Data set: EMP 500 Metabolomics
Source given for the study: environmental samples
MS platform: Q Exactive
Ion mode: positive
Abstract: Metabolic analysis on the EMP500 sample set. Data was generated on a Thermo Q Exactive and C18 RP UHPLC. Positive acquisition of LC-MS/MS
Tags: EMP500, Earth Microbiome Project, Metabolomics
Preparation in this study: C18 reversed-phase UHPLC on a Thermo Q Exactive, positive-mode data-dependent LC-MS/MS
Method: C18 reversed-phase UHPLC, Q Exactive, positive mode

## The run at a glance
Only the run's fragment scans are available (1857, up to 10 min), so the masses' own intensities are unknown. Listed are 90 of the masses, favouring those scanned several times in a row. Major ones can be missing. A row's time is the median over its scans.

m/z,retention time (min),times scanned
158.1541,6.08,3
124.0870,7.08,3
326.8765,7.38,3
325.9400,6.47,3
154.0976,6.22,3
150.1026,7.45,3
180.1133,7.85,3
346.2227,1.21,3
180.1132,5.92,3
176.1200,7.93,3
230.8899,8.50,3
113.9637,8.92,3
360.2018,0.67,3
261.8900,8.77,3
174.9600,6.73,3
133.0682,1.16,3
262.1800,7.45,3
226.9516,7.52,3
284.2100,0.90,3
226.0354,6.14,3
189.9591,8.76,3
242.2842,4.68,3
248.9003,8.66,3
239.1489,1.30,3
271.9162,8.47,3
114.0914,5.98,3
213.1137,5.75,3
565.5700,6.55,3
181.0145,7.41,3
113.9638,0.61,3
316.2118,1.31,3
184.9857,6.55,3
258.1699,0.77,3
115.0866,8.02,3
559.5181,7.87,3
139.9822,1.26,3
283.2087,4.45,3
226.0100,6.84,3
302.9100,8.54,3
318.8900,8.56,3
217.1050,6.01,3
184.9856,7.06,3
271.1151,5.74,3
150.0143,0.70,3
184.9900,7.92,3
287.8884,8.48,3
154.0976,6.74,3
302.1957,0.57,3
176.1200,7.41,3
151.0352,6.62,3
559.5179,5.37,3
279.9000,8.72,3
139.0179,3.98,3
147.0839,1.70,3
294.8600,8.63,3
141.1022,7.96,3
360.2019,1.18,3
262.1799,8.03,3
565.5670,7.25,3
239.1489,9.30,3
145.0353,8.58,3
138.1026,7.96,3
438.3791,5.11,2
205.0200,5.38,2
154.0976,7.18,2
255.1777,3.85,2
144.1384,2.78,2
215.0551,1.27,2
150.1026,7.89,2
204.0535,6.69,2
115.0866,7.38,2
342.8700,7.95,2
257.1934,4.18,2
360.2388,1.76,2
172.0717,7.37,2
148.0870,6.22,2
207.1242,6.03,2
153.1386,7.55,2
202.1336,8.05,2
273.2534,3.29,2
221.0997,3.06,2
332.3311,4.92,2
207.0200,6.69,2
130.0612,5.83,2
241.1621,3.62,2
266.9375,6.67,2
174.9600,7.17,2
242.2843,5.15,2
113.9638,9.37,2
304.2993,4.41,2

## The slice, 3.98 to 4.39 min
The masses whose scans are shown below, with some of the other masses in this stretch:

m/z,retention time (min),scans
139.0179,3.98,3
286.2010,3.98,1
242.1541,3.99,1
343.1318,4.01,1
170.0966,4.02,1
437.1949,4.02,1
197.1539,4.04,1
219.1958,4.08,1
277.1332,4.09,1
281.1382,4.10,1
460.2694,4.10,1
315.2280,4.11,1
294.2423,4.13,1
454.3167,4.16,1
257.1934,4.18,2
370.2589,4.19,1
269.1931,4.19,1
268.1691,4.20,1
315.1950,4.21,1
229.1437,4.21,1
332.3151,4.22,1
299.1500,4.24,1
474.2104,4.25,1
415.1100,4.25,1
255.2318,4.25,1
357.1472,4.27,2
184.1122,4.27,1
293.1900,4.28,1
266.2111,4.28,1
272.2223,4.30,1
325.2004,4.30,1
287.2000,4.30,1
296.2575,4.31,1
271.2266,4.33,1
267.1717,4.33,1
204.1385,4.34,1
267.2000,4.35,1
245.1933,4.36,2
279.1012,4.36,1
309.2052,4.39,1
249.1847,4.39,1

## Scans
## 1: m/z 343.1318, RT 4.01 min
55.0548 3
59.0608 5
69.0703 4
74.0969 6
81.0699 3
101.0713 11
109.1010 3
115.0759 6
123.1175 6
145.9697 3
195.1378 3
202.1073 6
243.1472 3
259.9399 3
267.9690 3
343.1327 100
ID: Formula candidates: C15H23N2O5S+ 0.36. Small ions: 123.1175 C9H15+, 115.0759 C6H11O2+, 109.1010 C8H13+, 101.0713 C4H9N2O+, 81.0699 C6H9+, 74.0969 C4H12N+, 69.0703 C5H9+, 59.0608 C2H7N2+, 55.0548 C4H7+.

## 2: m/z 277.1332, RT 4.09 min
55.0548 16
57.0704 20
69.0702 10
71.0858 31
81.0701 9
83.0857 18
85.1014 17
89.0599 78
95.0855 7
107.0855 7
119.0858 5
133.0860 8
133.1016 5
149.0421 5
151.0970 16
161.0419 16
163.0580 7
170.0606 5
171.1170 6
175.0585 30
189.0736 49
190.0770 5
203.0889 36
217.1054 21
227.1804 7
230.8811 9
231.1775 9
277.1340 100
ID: Small ions: 171.1170 C13H15+, 133.1016 C10H13+, 119.0858 C9H11+, 107.0855 C8H11+, 95.0855 C7H11+, 89.0599 C4H9O2+, 85.1014 C6H13+, 83.0857 C6H11+, 81.0701 C6H9+, 71.0858 C5H11+, 69.0702 C5H9+, 57.0704 C4H9+, 55.0548 C4H7+. Commonly read as 89.0599 (polyethylene glycol unit), though other structures fit.

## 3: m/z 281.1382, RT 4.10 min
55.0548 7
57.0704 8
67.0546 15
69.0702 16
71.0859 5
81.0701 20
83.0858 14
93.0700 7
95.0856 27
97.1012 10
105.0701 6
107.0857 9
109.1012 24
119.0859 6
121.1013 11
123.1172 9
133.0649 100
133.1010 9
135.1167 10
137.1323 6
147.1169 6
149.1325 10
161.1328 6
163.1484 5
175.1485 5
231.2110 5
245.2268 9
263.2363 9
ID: Likely formula C15H20O5 ([M+H]+, ion C15H21O5+). Confidence 0.87.
Assigned peaks: 55.0548: C4H7+ | 57.0704: C4H9+ | 67.0546: C5H7+ | 69.0702: C5H9+ | 71.0859: C5H11+ | 81.0701: C6H9+ | 83.0858: C6H11+ | 93.0700: C7H9+ | 95.0856: C7H11+ | 97.1012: C7H13+ | 105.0701: C8H9+ | 107.0857: C8H11+ | 109.1012: C8H13+ | 119.0859: C9H11+ | 121.1013: C9H13+ | 123.1172: C9H15+ | 133.0649: C9H9O+ | 133.1010: C10H13+ | 135.1167: C10H15+ | 137.1323: C10H17+ | 147.1169: C11H15+ | 149.1325: C11H17+ | 161.1328: C12H17+ | 163.1484: C12H19+ | 175.1485: C13H19+

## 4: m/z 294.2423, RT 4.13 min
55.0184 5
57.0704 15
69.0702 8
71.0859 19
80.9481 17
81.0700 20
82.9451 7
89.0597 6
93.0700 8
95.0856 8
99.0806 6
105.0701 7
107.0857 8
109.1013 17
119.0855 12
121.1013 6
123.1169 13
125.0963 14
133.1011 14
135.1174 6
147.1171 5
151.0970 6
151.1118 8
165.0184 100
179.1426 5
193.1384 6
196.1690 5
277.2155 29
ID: Ion formula C18H32NO2+; adduct and structure open. Confidence 0.94.
Assigned peaks: 55.0184: C3H3O+ | 57.0704: C4H9+ | 69.0702: C5H9+ | 71.0859: C5H11+ | 81.0700: C6H9+ | 93.0700: C7H9+ | 95.0856: C7H11+ | 99.0806: C6H11O+ | 105.0701: C8H9+ | 107.0857: C8H11+ | 109.1013: C8H13+ | 119.0855: C9H11+ | 121.1013: C9H13+ | 123.1169: C9H15+ | 125.0963: C8H13O+ | 133.1011: C10H13+ | 135.1174: C10H15+ | 147.1171: C11H15+ | 151.1118: C10H15O+ | 179.1426: C12H19O+ | 196.1690: C12H22NO+ (C6H10O lost) | 277.2155: C18H29O2+ (NH3 lost)

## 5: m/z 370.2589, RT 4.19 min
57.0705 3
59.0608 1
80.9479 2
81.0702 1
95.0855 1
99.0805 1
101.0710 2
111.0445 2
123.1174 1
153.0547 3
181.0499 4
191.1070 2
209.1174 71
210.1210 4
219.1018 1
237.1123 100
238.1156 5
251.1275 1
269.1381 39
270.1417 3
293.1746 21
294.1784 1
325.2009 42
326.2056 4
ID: Best ion formula, uncertain: C20H36NO5+. Confidence 0.60.
Assigned peaks: 209.1174: C12H17O3+ | 269.1381: C14H21O5+ | 293.1746: C17H25O4+ | 325.2009: C18H29O5+ (C2H7N lost)

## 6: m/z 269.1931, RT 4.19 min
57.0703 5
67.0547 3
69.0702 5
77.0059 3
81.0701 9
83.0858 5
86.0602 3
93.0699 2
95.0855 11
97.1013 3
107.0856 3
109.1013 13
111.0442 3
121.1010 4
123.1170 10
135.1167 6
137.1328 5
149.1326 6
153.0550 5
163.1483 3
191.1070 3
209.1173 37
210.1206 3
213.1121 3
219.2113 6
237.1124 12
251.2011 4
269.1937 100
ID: Small ions: 163.1483 C12H19+, 149.1326 C11H17+, 137.1328 C10H17+, 135.1167 C10H15+, 123.1170 C9H15+, 121.1010 C9H13+, 109.1013 C8H13+, 107.0856 C8H11+, 97.1013 C7H13+, 95.0855 C7H11+, 93.0699 C7H9+, 86.0602 C4H8NO+, 83.0858 C6H11+, 81.0701 C6H9+, 69.0702 C5H9+, 67.0547 C5H7+, 57.0703 C4H9+.

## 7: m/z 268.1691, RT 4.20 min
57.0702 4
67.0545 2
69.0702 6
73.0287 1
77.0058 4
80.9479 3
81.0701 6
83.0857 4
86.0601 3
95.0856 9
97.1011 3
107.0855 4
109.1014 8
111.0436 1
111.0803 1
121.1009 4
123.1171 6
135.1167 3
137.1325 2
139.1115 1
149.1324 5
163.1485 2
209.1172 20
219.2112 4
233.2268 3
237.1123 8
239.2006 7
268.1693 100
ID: Best ion formula, uncertain: C18H22NO+. Confidence 0.58.
Assigned peaks: 57.0702: C4H9+ | 67.0545: C5H7+ | 69.0702: C5H9+ | 81.0701: C6H9+ | 83.0857: C6H11+ | 86.0601: C4H8NO+ | 95.0856: C7H11+ | 97.1011: C7H13+ | 107.0855: C8H11+ | 109.1014: C8H13+ | 111.0803: C7H11O+ | 121.1009: C9H13+ | 123.1171: C9H15+ | 135.1167: C10H15+ | 137.1325: C10H17+ | 139.1115: C9H15O+ | 149.1324: C11H17+ | 163.1485: C12H19+ | 268.1693: C18H22NO+ (precursor)

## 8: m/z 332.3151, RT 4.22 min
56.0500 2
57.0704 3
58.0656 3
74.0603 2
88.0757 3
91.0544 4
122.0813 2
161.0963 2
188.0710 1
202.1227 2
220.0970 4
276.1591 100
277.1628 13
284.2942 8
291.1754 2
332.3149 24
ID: Best ion formula, uncertain: C19H42NO3+. This scan alone may not settle the call. Much of the strong signal is not assigned to this ion.

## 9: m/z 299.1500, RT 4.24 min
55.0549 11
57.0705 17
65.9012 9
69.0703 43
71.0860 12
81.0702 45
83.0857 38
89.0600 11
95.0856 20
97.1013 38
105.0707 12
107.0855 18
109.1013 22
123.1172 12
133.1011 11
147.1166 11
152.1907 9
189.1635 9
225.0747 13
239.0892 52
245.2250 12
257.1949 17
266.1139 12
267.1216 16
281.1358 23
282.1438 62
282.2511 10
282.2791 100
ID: Neutral losses: C6H8O6 to 123.1172. Small ions: 147.1166 C11H15+, 133.1011 C10H13+, 123.1172 C9H15+, 109.1013 C8H13+, 107.0855 C8H11+, 105.0707 C8H9+, 97.1013 C7H13+, 95.0856 C7H11+, 89.0600 C4H9O2+, 83.0857 C6H11+, 81.0702 C6H9+, 71.0860 C5H11+, 69.0703 C5H9+, 57.0705 C4H9+, 55.0549 C4H7+.

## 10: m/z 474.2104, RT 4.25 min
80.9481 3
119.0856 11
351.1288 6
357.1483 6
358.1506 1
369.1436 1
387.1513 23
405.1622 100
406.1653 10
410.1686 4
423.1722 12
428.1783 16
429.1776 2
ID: Formula candidates: C18H37NO11P+ 0.12. Small ions: 119.0856 C9H11+.

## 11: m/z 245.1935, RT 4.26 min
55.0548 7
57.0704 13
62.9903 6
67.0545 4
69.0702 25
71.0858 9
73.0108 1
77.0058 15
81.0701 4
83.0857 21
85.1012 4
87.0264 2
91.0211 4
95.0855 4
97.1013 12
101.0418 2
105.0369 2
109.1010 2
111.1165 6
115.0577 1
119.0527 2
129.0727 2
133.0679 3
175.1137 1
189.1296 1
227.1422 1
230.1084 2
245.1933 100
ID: Likely formula C14H28OS ([M+H]+, ion C14H29OS+). Confidence 0.80.
Assigned peaks: 55.0548: C4H7+ | 57.0704: C4H9+ | 62.9903: CH3OS+ | 67.0545: C5H7+ | 69.0702: C5H9+ | 71.0858: C5H11+ | 73.0108: C3H5S+ | 77.0058: C2H5OS+ | 81.0701: C6H9+ | 83.0857: C6H11+ | 85.1012: C6H13+ | 87.0264: C4H7S+ | 91.0211: C3H7OS+ | 95.0855: C7H11+ | 97.1013: C7H13+ | 101.0418: C5H9S+ | 105.0369: C4H9OS+ | 109.1010: C8H13+ | 111.1165: C8H15+ | 115.0577: C6H11S+ | 119.0527: C5H11OS+ | 129.0727: C7H13S+ | 133.0679: C6H13OS+ | 245.1933: C14H29OS+ (precursor)

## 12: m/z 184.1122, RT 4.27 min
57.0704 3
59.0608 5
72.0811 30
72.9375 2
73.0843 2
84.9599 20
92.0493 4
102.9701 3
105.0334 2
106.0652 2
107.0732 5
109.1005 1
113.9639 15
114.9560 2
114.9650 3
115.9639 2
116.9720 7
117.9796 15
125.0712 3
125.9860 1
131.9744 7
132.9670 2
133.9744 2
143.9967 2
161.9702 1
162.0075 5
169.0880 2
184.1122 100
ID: Best ion formula, uncertain: C13H14N+. This spectrum alone may not be enough to confirm it.

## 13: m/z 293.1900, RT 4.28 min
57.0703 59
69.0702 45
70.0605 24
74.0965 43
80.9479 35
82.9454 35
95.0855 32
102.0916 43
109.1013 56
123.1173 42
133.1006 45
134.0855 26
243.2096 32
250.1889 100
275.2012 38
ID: Small ions: 133.1006 C10H13+, 123.1173 C9H15+, 109.1013 C8H13+, 102.0916 C5H12NO+, 95.0855 C7H11+, 74.0965 C4H12N+, 69.0702 C5H9+, 57.0703 C4H9+.

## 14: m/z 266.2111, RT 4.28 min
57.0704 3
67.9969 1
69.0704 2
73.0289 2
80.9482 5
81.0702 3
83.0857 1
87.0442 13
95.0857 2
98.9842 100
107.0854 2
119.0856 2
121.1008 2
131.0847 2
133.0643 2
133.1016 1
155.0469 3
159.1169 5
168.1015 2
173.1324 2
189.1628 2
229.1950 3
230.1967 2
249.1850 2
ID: Small ions: 87.0442 C4H7O2+.

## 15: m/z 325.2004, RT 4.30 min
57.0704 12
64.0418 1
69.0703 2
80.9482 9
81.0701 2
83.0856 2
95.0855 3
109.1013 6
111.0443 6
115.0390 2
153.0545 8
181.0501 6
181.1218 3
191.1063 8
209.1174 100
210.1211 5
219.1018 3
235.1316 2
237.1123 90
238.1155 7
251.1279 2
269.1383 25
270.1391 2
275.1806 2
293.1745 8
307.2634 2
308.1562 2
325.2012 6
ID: Likely formula C18H28O5 ([M+H]+, ion C18H29O5+). Confidence 0.82.
Assigned peaks: 57.0704: C4H9+ | 109.1013: C8H13+ | 111.0443: C6H7O2+ | 153.0545: C8H9O3+ | 181.0501: C9H9O4+ | 191.1063: C12H15O2+ | 209.1174: C12H17O3+ | 237.1123: C13H17O4+ (C5H12O lost) | 269.1383: C14H21O5+ (C4H8 lost) | 293.1745: C17H25O4+ (CH4O lost) | 325.2012: C18H29O5+ (precursor)

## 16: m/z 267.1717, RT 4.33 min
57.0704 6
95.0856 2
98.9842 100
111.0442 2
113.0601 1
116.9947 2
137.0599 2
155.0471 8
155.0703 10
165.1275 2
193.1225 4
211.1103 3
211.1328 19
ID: [M+H]+ of C12H27O4P, probably Tributyl phosphate, CCCCOP(=O)(OCCCC)OCCCC. Confidence 0.90. Likely class: Organic phosphoric acids and derivatives.
Assigned peaks: 57.0704: C4H9+ from *CCCC | 98.9842: H4O4P+ | 155.0471: C4H12O4P+
Chance of each structure for C12H27O4P [M+H]+: Tributyl phosphate, CCCCOP(=O)(OCCCC)OCCCC 90% | not listed 10%

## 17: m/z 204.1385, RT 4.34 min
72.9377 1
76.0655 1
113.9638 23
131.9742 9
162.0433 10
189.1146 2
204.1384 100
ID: Ion formula C13H18NO+; adduct and structure open. This scan alone may not settle the call.

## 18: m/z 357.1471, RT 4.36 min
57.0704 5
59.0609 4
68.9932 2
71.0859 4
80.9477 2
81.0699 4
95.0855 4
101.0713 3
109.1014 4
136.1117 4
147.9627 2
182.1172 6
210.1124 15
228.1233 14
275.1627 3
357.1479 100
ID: Formula candidates: C16H25N2O5S+ 0.10. Small ions: 136.1117 C9H14N+, 109.1014 C8H13+, 101.0713 C4H9N2O+, 95.0855 C7H11+, 81.0699 C6H9+, 71.0859 C5H11+, 59.0609 C2H7N2+, 57.0704 C4H9+.

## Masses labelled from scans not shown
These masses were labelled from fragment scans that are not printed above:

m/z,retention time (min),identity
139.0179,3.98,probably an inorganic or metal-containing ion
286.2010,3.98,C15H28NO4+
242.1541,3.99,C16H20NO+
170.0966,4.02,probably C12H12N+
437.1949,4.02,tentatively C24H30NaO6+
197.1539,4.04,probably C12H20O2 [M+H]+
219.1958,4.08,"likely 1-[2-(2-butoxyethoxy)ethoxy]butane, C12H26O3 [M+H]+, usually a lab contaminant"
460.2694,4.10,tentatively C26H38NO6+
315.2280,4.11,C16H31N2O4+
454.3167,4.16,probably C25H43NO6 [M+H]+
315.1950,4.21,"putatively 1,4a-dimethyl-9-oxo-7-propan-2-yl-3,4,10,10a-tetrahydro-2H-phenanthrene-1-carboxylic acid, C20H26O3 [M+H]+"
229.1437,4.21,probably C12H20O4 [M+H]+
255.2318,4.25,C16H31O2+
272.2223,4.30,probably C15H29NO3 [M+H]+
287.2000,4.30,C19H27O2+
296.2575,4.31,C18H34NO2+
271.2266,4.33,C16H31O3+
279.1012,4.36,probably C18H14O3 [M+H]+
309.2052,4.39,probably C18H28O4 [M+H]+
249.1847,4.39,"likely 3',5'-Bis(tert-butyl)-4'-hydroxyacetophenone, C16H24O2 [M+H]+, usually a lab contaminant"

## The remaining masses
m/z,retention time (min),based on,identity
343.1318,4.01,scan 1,unknown
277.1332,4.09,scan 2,unknown
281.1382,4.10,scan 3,probably C15H20O5 [M+H]+
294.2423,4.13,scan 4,C18H32NO2+
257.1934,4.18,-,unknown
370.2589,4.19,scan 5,tentatively C20H36NO5+
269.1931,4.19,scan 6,unknown
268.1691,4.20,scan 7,tentatively C18H22NO+
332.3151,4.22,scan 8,tentatively C19H42NO3+ (the spectrum may be mixed)
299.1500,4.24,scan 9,unknown
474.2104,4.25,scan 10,unknown
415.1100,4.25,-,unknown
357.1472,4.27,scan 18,unknown
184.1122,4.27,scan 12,tentatively C13H14N+
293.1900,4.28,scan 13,unknown
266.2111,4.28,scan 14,unknown
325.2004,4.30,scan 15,probably C18H28O5 [M+H]+
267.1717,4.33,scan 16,"likely Tributyl phosphate, C12H27O4P [M+H]+, usually a lab contaminant"
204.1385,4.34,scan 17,probably C13H18NO+
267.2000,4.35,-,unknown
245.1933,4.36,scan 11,probably C14H28OS [M+H]+